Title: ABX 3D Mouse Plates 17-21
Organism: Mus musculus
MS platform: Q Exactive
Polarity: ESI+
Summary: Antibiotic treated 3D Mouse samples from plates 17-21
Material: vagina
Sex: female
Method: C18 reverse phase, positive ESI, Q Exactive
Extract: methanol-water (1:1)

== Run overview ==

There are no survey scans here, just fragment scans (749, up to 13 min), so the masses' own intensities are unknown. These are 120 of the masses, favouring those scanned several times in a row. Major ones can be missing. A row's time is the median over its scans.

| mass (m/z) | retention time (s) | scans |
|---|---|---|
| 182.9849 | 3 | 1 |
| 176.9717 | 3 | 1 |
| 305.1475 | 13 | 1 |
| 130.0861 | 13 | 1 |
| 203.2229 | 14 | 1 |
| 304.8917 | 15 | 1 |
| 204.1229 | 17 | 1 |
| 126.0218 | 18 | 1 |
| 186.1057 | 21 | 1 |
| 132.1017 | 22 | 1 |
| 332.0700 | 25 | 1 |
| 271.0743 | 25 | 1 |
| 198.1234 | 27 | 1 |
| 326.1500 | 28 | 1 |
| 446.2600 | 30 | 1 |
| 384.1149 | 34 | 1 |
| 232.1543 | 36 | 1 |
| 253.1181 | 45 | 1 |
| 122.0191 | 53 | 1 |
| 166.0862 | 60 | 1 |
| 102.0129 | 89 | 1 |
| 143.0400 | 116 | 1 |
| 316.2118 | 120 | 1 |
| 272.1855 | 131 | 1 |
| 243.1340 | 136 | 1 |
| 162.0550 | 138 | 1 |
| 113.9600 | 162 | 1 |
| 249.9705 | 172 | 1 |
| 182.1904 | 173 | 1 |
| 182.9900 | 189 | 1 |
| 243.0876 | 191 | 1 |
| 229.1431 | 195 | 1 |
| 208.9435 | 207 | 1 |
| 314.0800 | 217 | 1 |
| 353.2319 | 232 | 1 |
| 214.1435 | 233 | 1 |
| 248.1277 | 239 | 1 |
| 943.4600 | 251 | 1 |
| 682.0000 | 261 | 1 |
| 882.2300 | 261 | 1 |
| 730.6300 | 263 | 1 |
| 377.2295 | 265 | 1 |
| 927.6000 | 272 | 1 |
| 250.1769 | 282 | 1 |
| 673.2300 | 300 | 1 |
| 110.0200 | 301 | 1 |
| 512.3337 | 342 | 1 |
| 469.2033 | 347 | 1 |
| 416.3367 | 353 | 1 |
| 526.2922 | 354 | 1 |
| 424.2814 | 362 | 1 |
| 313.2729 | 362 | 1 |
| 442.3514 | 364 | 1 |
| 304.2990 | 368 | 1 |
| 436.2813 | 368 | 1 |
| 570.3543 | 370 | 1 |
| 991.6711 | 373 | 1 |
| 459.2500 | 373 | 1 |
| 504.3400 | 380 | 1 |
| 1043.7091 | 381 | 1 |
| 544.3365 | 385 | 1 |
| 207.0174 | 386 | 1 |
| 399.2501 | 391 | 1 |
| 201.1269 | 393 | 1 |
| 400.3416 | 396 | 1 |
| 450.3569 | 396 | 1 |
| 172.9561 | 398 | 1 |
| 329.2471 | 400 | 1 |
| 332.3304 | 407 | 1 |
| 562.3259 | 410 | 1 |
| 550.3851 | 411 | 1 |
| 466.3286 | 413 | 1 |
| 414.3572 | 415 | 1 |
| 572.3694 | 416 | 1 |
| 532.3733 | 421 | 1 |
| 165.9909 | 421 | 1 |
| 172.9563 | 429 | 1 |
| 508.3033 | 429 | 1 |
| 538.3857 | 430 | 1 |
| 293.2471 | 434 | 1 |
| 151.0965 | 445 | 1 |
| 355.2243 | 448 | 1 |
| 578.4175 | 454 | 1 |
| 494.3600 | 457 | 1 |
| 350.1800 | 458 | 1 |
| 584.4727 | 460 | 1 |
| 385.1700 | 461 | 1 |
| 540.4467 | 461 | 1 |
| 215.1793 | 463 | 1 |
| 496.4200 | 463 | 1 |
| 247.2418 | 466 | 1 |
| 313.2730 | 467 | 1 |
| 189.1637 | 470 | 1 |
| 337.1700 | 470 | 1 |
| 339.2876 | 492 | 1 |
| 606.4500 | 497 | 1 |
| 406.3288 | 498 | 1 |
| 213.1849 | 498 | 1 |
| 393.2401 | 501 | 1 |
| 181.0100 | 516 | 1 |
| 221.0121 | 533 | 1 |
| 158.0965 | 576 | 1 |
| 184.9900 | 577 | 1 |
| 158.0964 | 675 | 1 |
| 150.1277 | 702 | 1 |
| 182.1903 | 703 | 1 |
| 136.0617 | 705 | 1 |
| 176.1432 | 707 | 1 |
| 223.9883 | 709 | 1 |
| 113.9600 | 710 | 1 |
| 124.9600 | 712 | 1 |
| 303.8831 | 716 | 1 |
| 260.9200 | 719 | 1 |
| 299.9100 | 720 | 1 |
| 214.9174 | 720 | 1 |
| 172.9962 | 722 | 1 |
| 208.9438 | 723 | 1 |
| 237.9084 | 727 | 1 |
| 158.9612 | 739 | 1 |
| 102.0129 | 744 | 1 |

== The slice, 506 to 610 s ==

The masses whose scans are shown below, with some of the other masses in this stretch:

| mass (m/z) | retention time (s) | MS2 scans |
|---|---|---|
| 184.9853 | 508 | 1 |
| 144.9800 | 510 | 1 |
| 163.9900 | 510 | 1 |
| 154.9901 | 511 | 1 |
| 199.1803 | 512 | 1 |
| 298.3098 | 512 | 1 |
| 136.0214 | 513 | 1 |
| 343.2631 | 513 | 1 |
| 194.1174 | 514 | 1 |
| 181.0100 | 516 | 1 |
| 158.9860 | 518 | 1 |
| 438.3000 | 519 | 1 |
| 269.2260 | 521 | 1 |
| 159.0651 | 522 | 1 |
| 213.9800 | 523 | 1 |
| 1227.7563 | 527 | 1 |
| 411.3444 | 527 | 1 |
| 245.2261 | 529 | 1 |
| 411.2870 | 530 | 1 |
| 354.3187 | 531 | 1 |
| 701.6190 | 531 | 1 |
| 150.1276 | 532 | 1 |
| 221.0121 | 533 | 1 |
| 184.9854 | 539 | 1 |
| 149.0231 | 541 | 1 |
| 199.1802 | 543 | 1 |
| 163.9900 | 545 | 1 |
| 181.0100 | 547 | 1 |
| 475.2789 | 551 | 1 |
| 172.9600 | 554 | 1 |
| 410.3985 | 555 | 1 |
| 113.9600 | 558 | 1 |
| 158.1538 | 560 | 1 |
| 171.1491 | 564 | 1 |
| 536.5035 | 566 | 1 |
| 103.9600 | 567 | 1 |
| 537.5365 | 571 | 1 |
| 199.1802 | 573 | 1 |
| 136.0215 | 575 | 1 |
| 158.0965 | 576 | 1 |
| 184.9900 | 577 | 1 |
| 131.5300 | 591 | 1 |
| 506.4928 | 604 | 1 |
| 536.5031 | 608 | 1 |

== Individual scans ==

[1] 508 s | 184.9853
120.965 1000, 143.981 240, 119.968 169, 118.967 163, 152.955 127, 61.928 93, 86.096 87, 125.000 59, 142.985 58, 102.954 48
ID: Likely inorganic or metal-containing ion.

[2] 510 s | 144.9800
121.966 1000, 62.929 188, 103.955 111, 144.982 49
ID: Likely inorganic or metal-containing ion. This scan alone may not settle the call.

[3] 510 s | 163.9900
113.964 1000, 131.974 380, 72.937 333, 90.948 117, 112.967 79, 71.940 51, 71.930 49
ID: Likely inorganic or metal-containing ion.

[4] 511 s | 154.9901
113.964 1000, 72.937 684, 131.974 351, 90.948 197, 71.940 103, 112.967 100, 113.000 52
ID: Likely inorganic or metal-containing ion.

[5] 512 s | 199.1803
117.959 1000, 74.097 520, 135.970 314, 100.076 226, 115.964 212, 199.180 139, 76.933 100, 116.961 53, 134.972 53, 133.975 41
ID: Likely formula C11H22N2O ([M+H]+, ion C11H23N2O+). Some main peaks are unassigned, so the spectrum may be mixed.

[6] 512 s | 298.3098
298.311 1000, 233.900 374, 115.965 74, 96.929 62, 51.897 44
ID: The ion is C19H40NO+.

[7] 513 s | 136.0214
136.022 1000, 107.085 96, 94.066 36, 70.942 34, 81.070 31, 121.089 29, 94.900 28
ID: Likely inorganic or metal-containing ion. This scan alone may not settle the call.

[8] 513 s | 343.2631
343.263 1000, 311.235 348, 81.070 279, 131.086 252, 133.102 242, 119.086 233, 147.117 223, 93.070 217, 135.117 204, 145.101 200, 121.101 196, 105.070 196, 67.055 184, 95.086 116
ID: The ion is C23H35O2+. Class: Fatty Acyls.
Peak assignments: 67.055: C5H7+; 81.070: C6H9+; 93.070: C7H9+; 95.086: C7H11+; 105.070: C8H9+; 119.086: C9H11+; 121.101: C9H13+; 131.086: C10H11+; 133.102: C10H13+; 135.117: C10H15+; 145.101: C11H13+; 147.117: C11H15+; 343.263: precursor

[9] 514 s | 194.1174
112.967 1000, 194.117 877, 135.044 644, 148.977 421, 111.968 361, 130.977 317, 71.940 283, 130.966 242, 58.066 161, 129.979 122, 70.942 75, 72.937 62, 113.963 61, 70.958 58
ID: Best ion formula, uncertain: C11H16NO2+. Some main peaks are unassigned, so the spectrum may be mixed.

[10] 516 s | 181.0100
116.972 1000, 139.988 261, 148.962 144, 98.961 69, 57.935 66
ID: Likely inorganic or metal-containing ion.

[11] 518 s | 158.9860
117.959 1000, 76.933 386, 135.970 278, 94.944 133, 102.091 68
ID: Likely inorganic or metal-containing ion.

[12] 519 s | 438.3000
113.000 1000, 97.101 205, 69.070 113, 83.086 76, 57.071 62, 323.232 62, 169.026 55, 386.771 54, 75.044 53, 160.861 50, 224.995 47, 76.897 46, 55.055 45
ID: Low-mass fragments fit 97.101 C7H13+, 83.086 C6H11+, 75.044 C3H7O2+, 69.070 C5H9+.

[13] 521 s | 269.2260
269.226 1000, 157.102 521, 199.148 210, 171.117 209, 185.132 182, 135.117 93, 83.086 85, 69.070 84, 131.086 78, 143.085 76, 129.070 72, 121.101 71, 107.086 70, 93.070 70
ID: Probably FA 20:4, C20H32O2, as [M+H-2H2O]+.
Peak assignments: 69.070: C5H9+; 83.086: C6H11+; 93.070: C7H9+; 107.086: C8H11+; 121.101: C9H13+; 129.070: C10H9+; 131.086: C10H11+; 135.117: C10H15+; 143.085: C11H11+; 157.102: C12H13+; 171.117: C13H15+ (C7H14 lost); 185.132: C14H17+ (C6H12 lost); 199.148: C15H19+ (C5H10 lost); 269.226: precursor

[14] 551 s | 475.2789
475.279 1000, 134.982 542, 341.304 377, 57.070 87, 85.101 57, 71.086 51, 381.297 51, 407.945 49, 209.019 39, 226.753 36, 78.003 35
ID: Likely formula C22H45O7P ([M+Na]+, ion C22H45NaO7P+). Class: Glycerophospholipids.
Candidates for C22H45O7P [M+Na]+, with the chance of each: CCCCCCCCCCCCCCCCCC(=O)OCC(O)COP(=O)(O)OC: 0.51; CCCCCCCCCCCCCCCCCC(=O)OC(CO)COP(=O)(O)OC (in silico): 0.05; other: 0.44
Peak assignments: 57.070: C4H9+; 71.086: C5H11+; 85.101: C6H13+; 134.982: CH5NaO4P+; 209.019: C4H11NaO6P+; 341.304: C21H41O3+; 381.297: C21H42NaO4+ (CH3O3P lost); 475.279: precursor

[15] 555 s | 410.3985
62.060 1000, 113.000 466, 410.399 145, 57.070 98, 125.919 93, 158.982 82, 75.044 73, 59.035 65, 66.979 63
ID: Fragments are those of a N-acylethanolamine. Mass fits NAE 24:1, C26H51NO2, as [M+H]+.
Peak assignments: 57.070: C4H9+; 62.060: C2H8NO+; 75.044: C3H7O2+; 410.399: precursor

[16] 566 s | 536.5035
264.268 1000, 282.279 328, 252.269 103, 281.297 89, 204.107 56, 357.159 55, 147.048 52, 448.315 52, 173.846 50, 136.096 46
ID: Level 3: Cer 18:1;O2/16:1 | C34H65NO3 | [M+H]+.
Peak assignments: 136.096: C5H14NO3+; 252.269: C17H34N+; 264.268: C18H34N+; 282.279: C18H36NO+

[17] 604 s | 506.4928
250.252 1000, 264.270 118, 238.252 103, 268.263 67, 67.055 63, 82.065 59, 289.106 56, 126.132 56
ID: Likely formula C33H65NO3 ([M+H-H2O]+, ion C33H64NO2+). Class: Sphingolipids.
Peak assignments: 67.055: C5H7+; 82.065: C5H8N+; 238.252: C16H32N+; 250.252: C17H32N+; 268.263: C17H34NO+

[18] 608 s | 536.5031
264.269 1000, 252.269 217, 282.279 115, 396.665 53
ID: A weak lead: Cer 34:2;O2, C34H65NO3, [M+H]+.
Peak assignments: 252.269: C17H34N+; 264.269: C18H34N+; 282.279: C18H36NO+

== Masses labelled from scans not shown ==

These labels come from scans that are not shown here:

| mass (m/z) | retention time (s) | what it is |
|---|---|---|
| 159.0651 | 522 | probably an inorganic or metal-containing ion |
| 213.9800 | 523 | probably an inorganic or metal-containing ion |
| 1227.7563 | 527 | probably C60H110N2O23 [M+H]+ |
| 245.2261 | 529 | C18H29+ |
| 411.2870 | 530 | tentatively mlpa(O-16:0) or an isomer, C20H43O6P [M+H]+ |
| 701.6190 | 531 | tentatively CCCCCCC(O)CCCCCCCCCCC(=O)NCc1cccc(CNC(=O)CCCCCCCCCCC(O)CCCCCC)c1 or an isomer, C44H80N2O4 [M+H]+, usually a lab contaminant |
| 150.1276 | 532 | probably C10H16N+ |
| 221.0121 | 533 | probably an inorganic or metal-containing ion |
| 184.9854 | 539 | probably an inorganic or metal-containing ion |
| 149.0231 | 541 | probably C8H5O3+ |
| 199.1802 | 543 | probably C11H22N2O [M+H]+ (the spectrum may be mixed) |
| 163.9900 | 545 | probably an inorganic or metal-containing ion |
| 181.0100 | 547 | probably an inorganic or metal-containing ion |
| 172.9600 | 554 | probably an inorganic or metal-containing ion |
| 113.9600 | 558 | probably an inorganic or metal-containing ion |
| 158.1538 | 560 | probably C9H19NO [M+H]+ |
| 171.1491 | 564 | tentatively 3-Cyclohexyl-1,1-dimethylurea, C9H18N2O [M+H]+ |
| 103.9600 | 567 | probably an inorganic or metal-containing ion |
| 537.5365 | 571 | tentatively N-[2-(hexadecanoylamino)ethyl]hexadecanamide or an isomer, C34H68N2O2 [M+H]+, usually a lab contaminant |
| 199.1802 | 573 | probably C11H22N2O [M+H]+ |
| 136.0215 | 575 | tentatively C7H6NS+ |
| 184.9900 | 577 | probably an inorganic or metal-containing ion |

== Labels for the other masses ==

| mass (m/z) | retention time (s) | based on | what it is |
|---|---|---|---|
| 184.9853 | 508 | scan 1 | probably an inorganic or metal-containing ion |
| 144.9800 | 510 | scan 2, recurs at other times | probably an inorganic or metal-containing ion (perhaps background, or a peak's tail) |
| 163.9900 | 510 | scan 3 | probably an inorganic or metal-containing ion |
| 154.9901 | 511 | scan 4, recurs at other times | probably an inorganic or metal-containing ion (perhaps background, or a peak's tail) |
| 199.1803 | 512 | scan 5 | probably C11H22N2O [M+H]+ (the spectrum may be mixed) |
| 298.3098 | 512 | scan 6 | probably C19H40NO+ |
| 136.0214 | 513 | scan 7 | probably an inorganic or metal-containing ion |
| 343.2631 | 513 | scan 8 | C23H35O2+ |
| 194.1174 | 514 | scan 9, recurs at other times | tentatively C11H16NO2+ (the spectrum may be mixed) (perhaps background, or a peak's tail) |
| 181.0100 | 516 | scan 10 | probably an inorganic or metal-containing ion |
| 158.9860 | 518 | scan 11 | probably an inorganic or metal-containing ion |
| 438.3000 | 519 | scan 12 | unassigned |
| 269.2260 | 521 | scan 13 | likely FA 20:4, C20H32O2 [M+H-2H2O]+ |
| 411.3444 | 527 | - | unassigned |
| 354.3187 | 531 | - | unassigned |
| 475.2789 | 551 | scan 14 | probably C22H45O7P [M+Na]+ |
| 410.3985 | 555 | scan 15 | NAE 24:1, C26H51NO2 [M+H]+ |
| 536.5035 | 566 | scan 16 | Cer 18:1;O2/16:1, C34H65NO3 [M+H]+ |
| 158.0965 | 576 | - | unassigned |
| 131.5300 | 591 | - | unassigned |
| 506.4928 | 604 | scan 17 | probably C33H65NO3 [M+H-H2O]+ |
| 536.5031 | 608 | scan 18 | tentatively Cer 34:2;O2, C34H65NO3 [M+H]+ |